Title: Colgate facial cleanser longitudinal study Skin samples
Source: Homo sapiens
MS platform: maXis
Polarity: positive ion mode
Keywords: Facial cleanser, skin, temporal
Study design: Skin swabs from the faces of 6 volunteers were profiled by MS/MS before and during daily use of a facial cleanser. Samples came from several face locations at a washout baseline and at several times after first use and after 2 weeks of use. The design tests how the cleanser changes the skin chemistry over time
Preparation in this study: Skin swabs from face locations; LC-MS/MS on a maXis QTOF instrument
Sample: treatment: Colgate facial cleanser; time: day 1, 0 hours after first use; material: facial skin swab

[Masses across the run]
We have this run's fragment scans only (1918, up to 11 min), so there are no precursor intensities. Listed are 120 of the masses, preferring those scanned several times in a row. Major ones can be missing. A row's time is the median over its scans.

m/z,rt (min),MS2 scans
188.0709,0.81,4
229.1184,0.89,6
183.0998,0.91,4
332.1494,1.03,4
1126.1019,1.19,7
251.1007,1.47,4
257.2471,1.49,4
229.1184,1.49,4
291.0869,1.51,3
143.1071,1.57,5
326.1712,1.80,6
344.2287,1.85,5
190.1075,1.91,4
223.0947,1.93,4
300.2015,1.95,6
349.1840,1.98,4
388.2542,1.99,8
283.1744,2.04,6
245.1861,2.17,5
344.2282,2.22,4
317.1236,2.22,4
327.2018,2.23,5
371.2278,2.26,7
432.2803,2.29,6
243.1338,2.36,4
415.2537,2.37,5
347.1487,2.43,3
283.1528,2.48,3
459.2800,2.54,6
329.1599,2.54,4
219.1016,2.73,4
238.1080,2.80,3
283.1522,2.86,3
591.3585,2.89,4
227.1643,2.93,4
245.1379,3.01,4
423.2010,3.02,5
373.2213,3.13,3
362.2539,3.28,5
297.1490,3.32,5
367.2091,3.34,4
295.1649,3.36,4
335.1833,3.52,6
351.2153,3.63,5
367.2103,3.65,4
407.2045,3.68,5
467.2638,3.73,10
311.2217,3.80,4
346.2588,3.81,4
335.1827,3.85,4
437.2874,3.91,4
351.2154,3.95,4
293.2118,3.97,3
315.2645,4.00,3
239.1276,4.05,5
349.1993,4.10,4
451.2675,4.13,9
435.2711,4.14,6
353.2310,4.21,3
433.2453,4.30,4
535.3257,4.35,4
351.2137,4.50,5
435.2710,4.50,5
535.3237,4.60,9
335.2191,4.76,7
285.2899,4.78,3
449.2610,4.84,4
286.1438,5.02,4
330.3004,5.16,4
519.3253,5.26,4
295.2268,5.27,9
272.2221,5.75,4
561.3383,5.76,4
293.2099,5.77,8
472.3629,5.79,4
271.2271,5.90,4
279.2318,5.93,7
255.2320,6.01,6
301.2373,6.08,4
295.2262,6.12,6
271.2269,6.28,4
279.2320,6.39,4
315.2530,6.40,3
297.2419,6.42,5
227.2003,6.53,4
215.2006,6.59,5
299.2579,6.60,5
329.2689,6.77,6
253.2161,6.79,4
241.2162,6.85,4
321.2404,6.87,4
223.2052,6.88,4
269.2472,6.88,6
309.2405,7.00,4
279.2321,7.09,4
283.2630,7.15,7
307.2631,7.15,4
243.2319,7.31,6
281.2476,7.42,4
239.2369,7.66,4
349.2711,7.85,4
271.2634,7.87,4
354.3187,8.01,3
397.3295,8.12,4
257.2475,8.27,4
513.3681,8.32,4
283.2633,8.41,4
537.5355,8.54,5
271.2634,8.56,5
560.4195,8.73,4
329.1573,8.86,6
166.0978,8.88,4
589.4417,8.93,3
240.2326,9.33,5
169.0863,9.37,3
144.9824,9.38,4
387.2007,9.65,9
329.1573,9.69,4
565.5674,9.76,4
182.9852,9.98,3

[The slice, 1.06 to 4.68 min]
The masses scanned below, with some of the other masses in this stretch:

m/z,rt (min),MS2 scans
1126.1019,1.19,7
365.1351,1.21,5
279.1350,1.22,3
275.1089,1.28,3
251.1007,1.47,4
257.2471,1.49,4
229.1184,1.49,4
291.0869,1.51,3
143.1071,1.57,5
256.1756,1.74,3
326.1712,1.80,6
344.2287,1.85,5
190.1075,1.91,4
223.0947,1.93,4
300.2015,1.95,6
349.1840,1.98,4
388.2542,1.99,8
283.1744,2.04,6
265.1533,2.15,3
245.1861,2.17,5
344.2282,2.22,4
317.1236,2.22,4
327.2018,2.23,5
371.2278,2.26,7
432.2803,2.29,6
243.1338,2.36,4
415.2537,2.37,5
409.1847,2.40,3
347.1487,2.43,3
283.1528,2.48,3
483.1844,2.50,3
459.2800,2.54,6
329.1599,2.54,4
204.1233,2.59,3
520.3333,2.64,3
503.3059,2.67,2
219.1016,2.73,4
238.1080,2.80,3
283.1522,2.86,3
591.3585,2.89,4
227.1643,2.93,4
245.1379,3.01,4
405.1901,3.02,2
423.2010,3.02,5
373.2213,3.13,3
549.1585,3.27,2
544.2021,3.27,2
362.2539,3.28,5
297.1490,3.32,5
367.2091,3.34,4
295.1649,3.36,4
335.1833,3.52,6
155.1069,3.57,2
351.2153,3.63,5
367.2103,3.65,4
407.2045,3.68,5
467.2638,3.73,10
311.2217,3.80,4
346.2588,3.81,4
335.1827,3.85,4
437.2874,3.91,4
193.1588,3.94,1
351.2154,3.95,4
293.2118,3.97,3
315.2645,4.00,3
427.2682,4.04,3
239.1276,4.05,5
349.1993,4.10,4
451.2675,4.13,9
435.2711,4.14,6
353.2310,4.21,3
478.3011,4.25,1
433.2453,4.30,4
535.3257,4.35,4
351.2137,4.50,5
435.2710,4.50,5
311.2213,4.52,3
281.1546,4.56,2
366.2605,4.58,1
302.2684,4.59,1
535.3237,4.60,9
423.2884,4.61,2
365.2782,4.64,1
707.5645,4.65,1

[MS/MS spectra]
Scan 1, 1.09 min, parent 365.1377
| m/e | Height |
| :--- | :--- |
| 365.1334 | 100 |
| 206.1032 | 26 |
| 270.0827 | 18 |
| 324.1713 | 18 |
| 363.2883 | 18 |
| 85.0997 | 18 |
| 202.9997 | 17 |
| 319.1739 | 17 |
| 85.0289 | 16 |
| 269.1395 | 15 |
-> Ion formula probably C20H22NaO5+. This ion alone may not settle the call. Some main peaks are unassigned, so the spectrum may be mixed.

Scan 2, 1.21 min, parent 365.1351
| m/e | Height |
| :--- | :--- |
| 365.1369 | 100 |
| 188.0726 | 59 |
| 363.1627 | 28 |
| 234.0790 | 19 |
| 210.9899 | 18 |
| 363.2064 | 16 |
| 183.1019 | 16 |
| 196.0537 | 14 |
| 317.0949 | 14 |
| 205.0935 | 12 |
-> Ion formula probably C20H22NaO5+. This ion alone may not settle the call. Some main peaks are unassigned, so the spectrum may be mixed.

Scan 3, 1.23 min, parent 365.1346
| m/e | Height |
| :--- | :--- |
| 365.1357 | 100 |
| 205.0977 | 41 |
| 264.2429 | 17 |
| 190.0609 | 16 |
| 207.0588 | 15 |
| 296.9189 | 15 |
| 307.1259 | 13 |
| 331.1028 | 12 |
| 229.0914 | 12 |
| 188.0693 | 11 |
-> Ion formula probably C20H22NaO5+. This ion alone may not settle the call.

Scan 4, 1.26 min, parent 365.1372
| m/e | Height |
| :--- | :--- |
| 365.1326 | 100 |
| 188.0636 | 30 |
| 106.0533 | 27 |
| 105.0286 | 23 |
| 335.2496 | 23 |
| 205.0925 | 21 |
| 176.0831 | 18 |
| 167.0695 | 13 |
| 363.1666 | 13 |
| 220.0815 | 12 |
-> Ion formula probably C20H22NaO5+. This ion alone may not settle the call.

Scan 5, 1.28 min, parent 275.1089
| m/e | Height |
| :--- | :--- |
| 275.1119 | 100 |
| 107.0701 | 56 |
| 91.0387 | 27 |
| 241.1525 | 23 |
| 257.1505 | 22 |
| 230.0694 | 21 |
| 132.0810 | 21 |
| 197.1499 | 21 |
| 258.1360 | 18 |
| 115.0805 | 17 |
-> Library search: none. No confident formula. Fragments with one fitting formula: 107.0701 C4H11O3+, 91.0387 C3H7O3+.

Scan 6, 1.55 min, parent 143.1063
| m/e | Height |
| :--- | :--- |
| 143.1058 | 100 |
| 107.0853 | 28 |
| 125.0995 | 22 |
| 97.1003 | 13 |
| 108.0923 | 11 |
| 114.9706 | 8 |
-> Likely formula C8H14O2 ([M+H]+, ion C8H15O2+). Confidence 0.95.
Structure candidates for C8H14O2 [M+H]+, most likely first: CCCC1CCCC(=O)O1 19% | gamma-Octanolactone, CCCCC1CCC(=O)O1 13% | Cypionic acid, O=C(O)CCC1CCCC1 3% | something else 65%

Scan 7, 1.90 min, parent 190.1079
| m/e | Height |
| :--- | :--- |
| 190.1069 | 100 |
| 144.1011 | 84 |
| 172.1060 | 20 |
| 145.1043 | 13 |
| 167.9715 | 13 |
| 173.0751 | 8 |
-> Ion formula C8H16NO4+; adduct and structure open. Confidence 0.96. Class: Carboxylic acids and derivatives.

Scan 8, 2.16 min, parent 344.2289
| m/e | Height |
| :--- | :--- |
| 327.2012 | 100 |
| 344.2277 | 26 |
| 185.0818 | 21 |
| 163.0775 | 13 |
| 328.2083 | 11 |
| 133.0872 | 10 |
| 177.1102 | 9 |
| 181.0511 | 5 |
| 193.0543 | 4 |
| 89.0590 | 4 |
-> [M+NH4]+ of C14H30O8: heptaethylene glycol, OCCOCCOCCOCCOCCOCCOCCO. Confidence 0.91.
Structure candidates for C14H30O8 [M+NH4]+, most likely first: heptaethylene glycol, OCCOCCOCCOCCOCCOCCOCCO 91% | something else 9%

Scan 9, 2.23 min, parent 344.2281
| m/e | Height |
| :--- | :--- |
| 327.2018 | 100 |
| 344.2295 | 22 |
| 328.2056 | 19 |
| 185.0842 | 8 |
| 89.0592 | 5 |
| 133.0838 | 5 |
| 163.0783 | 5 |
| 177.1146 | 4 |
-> [M+NH4]+ of C14H30O8: heptaethylene glycol, OCCOCCOCCOCCOCCOCCOCCO. Confidence 0.94. Class: Organooxygen compounds.
Structure candidates for C14H30O8 [M+NH4]+, most likely first: heptaethylene glycol, OCCOCCOCCOCCOCCOCCOCCO 94% | something else 6%

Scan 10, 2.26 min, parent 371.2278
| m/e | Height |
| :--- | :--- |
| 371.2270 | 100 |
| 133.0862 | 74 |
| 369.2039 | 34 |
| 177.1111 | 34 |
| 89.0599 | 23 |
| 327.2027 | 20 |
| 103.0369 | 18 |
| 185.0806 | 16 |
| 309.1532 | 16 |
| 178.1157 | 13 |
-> Ion formula C16H35O9+; adduct and structure open. Confidence 0.95.

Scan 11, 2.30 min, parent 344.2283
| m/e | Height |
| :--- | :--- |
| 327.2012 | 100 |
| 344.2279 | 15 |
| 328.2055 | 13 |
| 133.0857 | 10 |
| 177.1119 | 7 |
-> [M+NH4]+ of C14H30O8: heptaethylene glycol, OCCOCCOCCOCCOCCOCCOCCO. Confidence 0.97. Class: Organooxygen compounds.
Structure candidates for C14H30O8 [M+NH4]+, most likely first: heptaethylene glycol, OCCOCCOCCOCCOCCOCCOCCO 97% | something else 3%

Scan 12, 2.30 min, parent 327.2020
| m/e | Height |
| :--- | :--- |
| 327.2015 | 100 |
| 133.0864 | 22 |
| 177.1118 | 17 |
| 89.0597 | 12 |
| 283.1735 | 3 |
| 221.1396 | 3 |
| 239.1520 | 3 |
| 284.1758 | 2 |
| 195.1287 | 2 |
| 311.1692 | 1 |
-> Comes out with scan 8, and the two masses fit one molecule, C14H30O8, as [M+NH4]+ there and [M+H]+ here. [M+H]+ of C14H30O8: heptaethylene glycol, OCCOCCOCCOCCOCCOCCOCCO, or an isomer much like it. Confidence 0.94. Class: Organooxygen compounds.
Structure candidates for C14H30O8 [M+H]+, most likely first: heptaethylene glycol, OCCOCCOCCOCCOCCOCCOCCO 46% | something else 54%

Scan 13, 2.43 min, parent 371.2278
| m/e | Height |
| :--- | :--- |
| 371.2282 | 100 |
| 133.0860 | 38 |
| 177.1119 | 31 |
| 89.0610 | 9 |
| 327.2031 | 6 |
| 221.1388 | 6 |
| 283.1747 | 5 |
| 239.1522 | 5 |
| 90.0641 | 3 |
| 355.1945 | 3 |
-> Ion formula C16H35O9+; adduct and structure open. Confidence 1.00. Class: Organooxygen compounds. Possibly formed in the source.

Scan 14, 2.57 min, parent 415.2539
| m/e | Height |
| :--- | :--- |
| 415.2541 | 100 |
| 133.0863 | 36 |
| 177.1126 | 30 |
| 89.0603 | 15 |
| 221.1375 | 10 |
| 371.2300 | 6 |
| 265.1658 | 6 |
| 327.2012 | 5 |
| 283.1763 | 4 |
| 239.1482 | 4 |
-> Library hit: Nonaethylene glycol; C18H38O10; [M+H]+; C(COCCOCCOCCO)OCCOCCOCCOCCOCCO. Belongs to Organooxygen compounds.

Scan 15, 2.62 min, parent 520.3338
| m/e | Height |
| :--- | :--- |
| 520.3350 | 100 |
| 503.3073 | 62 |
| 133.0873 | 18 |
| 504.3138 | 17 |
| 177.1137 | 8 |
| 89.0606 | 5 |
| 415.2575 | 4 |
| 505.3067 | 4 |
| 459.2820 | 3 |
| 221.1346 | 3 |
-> Ion formula C22H50NO12+; adduct and structure open. Confidence 1.00. Class: Organooxygen compounds.

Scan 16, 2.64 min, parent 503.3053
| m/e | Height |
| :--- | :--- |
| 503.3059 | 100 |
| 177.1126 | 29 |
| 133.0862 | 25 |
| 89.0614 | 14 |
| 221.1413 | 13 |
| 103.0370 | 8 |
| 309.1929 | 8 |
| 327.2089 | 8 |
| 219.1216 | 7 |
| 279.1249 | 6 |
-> Likely undecaethylene glycol, OCCOCCOCCOCCOCCOCCOCCOCCOCCOCCOCCO (C22H46O12, [M+H]+).

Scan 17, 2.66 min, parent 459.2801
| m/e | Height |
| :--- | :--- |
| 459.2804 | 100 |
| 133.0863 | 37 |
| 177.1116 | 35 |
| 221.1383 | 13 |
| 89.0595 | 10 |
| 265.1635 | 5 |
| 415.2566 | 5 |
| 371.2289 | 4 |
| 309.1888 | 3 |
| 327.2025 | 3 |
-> Putatively decaethylene glycol (C20H42O11, [M+H]+): C(COCCOCCOCCOCCOCCOCCOCCOCCO)OCCO. Compound class: Organooxygen compounds.

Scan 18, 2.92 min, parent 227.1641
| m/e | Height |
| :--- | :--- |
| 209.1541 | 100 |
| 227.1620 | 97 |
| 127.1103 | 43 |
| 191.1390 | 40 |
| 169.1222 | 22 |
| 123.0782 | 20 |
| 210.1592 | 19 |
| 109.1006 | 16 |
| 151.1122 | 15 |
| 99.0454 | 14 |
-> Likely formula C13H22O3 ([M+H]+, ion C13H23O3+). Confidence 0.92.

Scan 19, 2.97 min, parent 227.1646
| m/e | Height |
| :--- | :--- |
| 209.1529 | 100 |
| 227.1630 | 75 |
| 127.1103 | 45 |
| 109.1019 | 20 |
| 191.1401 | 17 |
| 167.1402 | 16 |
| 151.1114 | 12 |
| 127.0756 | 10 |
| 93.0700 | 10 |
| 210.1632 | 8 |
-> Likely formula C13H22O3 ([M+H]+, ion C13H23O3+). Confidence 0.91.

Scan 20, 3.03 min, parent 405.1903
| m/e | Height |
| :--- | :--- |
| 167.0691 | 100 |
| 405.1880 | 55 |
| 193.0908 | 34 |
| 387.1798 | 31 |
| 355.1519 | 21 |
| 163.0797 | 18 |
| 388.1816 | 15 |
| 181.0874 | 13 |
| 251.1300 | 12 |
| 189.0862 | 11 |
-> Likely formula C22H28O7 ([M+H]+, ion C22H29O7+). Confidence 0.91.
Structure candidates for C22H28O7 [M+H]+, most likely first: COc1cc(CCC(=O)CC(O)CCc2cc(OC)c(O)c(OC)c2)ccc1O 29% | something else 71%

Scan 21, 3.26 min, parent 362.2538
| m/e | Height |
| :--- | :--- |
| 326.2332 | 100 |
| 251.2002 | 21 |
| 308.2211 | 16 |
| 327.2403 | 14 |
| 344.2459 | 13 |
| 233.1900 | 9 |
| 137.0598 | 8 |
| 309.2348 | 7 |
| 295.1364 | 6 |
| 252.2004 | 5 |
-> Likely formula C18H35NO6 ([M+H]+, ion C18H36NO6+). Confidence 0.95. Class: Carboxylic acids and derivatives.
Structure candidates for C18H35NO6 [M+H]+, most likely first: O=C(O)CNC(=O)CCCCCCCC(O)C(O)CCCCCCO (in silico) 17% | something else 83%

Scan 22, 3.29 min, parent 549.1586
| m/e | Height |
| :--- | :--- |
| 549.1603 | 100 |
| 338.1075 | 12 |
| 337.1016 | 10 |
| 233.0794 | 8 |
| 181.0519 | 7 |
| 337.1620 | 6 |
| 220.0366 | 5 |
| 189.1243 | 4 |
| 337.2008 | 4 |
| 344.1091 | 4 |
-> Ion formula probably C24H30NaO13+. A better scan would help confirm this.

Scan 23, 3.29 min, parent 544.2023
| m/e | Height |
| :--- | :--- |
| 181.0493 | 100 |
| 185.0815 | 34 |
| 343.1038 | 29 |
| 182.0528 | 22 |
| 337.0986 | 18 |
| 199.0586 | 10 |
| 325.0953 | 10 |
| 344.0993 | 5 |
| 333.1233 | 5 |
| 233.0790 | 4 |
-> [M+NH4]+ of C24H30O13; a weak lead is COc1cc(C(=O)OCC2OC(Oc3cc(OC)c(OC)c(OC)c3)C(O)C(O)C2O)cc(OC)c1O or something close to it. Confidence 0.51. Class: Tannins.
Structure candidates for C24H30O13 [M+NH4]+, most likely first: COc1cc(C(=O)OCC2OC(Oc3cc(OC)c(OC)c(OC)c3)C(O)C(O)C2O)cc(OC)c1O 12% | COc1cc(OC)c(OC2OC(COC(=O)c3cc(OC)c(O)c(OC)c3)C(O)C(O)C2O)c(OC)c1 (in silico) 5% | COc1cc(C(=O)OCC2OC(Oc3c(OC)cc(CO)cc3OC)C(O)C(O)C2O)cc(OC)c1O (in silico) 3% | something else 80%

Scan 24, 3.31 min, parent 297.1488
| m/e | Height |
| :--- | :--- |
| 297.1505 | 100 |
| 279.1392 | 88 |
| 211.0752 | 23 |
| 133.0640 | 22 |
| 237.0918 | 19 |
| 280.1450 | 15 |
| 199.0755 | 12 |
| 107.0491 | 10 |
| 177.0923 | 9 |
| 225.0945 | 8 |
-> Likely formula C19H20O3 ([M+H]+, ion C19H21O3+). A better scan would help confirm this. Confidence 0.85.

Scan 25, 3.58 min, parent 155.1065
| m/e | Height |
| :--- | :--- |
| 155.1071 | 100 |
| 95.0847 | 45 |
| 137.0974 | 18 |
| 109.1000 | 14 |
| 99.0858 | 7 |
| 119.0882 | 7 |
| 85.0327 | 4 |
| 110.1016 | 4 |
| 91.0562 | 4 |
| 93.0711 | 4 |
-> Ion formula C9H15O2+; adduct and structure open. Confidence 1.00.

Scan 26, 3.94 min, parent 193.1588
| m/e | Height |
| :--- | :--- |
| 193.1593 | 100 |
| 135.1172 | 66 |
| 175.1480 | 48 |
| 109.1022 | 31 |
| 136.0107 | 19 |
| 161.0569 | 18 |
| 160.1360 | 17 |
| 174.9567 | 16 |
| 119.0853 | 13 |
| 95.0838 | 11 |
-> Likely formula C13H20O ([M+H]+, ion C13H21O+). Confidence 0.96.
Structure candidates for C13H20O [M+H]+, most likely first: Ionone, CC(=O)C=CC1C(C)=CCCC1(C)C 17% | beta-ionone, CC(=O)C=CC1=C(C)CCCC1(C)C 10% | 4-(2,2,4-trimethylcyclohex-3-en-1-yl)but-3-en-2-one, CC(=O)C=CC1CCC(C)=CC1(C)C 10% | 4-[(5S,6R)-2,5,6-trimethylcyclohexen-1-yl]but-3-en-2-one, CC(=O)C=CC1=C(C)CCC(C)C1C 3% | something else 60%

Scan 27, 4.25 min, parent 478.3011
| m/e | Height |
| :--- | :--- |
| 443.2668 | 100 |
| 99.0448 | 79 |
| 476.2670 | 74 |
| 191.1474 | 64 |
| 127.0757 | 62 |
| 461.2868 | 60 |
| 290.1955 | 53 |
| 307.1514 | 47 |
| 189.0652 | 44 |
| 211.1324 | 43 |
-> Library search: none. No confident formula. Mass differences fit H2O + NH3 to 443.2668. Fragments with one fitting formula: 99.0448 C5H7O2+.

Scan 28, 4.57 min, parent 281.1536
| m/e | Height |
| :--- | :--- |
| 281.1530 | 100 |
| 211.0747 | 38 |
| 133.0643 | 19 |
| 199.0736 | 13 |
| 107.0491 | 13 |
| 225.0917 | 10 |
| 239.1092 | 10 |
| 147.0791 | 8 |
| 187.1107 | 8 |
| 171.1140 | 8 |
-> Likely formula C19H20O2 ([M+H]+, ion C19H21O2+). Confidence 0.72.

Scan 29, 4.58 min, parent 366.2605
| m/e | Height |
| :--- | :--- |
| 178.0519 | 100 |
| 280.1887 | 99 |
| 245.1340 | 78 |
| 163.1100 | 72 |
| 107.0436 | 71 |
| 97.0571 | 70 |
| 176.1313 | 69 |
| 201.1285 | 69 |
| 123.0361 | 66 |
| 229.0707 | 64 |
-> Ion formula probably C21H36NO4+. A better scan would help confirm this. Some main peaks are unassigned, so the spectrum may be mixed.

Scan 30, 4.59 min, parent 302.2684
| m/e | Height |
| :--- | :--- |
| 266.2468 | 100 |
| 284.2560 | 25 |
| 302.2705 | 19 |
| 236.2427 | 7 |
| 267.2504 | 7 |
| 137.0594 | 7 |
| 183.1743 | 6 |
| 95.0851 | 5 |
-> Ion formula probably C17H36NO3+. A better scan would help confirm this. Confidence 0.84.

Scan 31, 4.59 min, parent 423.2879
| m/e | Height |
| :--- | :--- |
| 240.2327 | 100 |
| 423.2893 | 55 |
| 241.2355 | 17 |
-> [M+H]+ of C20H42N2O5S; probably CCCCCCCCCCCC(=O)NCCC[N+](C)(C)CC(O)CS(=O)(=O)[O-] or a near isomer. Confidence 0.81. Class: Fatty Acyls.

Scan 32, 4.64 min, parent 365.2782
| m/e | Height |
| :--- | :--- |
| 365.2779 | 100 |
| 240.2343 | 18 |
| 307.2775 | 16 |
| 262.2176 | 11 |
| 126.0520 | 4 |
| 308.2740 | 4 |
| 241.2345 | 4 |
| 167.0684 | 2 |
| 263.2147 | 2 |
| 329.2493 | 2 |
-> Ion formula C19H38N2NaO3+; adduct and structure open. A better scan would help confirm this.

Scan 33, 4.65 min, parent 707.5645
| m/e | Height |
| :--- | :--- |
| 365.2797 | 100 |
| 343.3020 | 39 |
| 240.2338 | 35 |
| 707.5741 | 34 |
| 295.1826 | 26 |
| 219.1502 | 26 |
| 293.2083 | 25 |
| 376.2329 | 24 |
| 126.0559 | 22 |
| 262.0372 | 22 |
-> Ion formula C38H76N4NaO6+; adduct and structure open. A better scan would help confirm this. Confidence 0.96.

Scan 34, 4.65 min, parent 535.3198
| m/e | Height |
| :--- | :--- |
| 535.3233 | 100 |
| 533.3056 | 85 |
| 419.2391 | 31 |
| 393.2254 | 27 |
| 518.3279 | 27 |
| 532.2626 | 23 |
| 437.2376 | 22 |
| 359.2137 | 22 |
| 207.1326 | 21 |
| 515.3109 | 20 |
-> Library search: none. No confident formula. Mass differences fit HF to 515.3109.

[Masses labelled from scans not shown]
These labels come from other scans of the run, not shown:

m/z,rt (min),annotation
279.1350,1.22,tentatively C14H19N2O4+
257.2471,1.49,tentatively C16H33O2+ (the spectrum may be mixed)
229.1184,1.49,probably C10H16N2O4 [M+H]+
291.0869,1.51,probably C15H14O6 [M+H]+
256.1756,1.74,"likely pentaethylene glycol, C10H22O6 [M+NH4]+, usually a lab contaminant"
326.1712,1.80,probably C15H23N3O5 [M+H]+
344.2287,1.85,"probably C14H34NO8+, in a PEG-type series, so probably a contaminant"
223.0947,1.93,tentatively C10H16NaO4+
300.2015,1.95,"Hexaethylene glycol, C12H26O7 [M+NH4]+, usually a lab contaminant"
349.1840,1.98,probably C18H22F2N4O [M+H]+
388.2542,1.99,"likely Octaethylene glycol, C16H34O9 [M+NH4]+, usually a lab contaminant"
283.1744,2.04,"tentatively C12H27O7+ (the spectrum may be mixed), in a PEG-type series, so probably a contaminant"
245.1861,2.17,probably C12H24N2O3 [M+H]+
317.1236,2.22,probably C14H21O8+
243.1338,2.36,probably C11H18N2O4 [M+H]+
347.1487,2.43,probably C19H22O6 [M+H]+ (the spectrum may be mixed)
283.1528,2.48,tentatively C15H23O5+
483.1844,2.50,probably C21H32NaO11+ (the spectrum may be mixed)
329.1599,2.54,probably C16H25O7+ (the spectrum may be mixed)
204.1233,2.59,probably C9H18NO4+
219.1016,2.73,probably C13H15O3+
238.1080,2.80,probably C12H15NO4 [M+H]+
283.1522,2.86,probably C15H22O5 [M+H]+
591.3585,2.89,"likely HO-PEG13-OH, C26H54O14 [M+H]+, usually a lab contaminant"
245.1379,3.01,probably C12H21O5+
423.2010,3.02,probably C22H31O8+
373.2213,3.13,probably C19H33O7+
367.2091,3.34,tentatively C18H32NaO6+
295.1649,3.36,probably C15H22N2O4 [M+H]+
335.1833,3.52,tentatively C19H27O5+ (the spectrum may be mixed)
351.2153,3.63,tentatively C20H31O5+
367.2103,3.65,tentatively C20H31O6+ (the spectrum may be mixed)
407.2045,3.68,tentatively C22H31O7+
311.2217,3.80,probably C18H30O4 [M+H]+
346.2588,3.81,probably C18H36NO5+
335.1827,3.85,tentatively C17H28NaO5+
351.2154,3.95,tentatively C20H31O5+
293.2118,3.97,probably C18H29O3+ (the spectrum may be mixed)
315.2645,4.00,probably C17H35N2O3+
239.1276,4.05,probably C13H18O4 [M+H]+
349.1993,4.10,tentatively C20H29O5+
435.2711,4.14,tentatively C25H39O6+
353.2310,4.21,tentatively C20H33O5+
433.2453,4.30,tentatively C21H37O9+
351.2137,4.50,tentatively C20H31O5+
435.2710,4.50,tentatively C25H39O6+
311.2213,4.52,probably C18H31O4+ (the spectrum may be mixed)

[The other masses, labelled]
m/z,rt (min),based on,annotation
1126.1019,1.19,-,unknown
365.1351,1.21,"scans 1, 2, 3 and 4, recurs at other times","tentatively C20H22NaO5+ (the spectrum may be mixed) (perhaps background, or a peak's tail)"
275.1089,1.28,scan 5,unknown
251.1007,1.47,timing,probably [M+Na]+ of the molecule that gives 229.1184 (C10H16N2O4)
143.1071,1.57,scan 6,probably C8H14O2 [M+H]+
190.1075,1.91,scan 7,C8H16NO4+
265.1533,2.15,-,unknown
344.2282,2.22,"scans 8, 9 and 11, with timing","probably [M+NH4]+ of the molecule that gives 327.2018 (heptaethylene glycol or an isomer), usually a lab contaminant"
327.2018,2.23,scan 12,"heptaethylene glycol or an isomer, C14H30O8 [M+H]+, usually a lab contaminant"
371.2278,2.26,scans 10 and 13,"C16H35O9+, in a PEG-type series, so probably a contaminant"
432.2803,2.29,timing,"probably [M+NH4]+ of the molecule that gives 415.2537 (putatively Nonaethylene glycol), usually a lab contaminant"
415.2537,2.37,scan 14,"putatively Nonaethylene glycol, C18H38O10 [M+H]+, usually a lab contaminant"
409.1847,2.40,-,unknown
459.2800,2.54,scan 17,"putatively decaethylene glycol, C20H42O11 [M+H]+, usually a lab contaminant"
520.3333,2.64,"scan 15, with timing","probably [M+NH4]+ of the molecule that gives 503.3059 (likely undecaethylene glycol), usually a lab contaminant"
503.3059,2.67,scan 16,"likely undecaethylene glycol, C22H46O12 [M+H]+, usually a lab contaminant"
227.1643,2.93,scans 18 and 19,probably C13H22O3 [M+H]+
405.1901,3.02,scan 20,probably C22H28O7 [M+H]+
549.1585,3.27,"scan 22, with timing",probably [M+Na]+ of the molecule that gives 544.2021 (C24H30O13)
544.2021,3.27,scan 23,"tentatively COc1cc(C(=O)OCC2OC(Oc3cc(OC)c(OC)c(OC)c3)C(O)C(O)C2O)cc(OC)c1O or an isomer, C24H30O13 [M+NH4]+"
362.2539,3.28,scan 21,probably C18H35NO6 [M+H]+
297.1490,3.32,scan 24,probably C19H20O3 [M+H]+
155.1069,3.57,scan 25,C9H15O2+
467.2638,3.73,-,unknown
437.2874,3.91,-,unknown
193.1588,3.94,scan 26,probably C13H20O [M+H]+
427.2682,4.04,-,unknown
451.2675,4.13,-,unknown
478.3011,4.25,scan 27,unknown
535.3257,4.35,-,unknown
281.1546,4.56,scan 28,probably C19H20O2 [M+H]+
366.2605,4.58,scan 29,tentatively C21H36NO4+ (the spectrum may be mixed)
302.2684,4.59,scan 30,tentatively C17H36NO3+
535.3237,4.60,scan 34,unknown
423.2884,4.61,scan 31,"likely CCCCCCCCCCCC(=O)NCCC[N+](C)(C)CC(O)CS(=O)(=O)[O-] or an isomer, C20H42N2O5S [M+H]+, usually a lab contaminant"
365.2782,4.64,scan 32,probably C19H38N2NaO3+
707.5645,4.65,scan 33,probably C38H76N4NaO6+

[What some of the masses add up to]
- At 1.49 min, 2 masses probably come from one molecule, C10H16N2O4: 229.1184 [M+H]+ and 251.1007 [M+Na]+.
- At 2.23 min, 2 masses probably come from one molecule, heptaethylene glycol or an isomer (C14H30O8), usually a lab contaminant: 327.2018 [M+H]+ and 344.2282 [M+NH4]+.
- At 2.37 min, 2 masses probably come from one molecule, putatively Nonaethylene glycol (C18H38O10), usually a lab contaminant: 415.2537 [M+H]+ and 432.2803 [M+NH4]+.
- At 2.67 min, 2 masses probably come from one molecule, likely undecaethylene glycol (C22H46O12), usually a lab contaminant: 503.3059 [M+H]+ and 520.3333 [M+NH4]+.
- At 3.27 min, 2 masses probably come from one molecule, tentatively COc1cc(C(=O)OCC2OC(Oc3cc(OC)c(OC)c(OC)c3)C(O)C(O)C2O)cc(OC)c1O or an isomer (C24H30O13): 544.2021 [M+NH4]+ and 549.1585 [M+Na]+.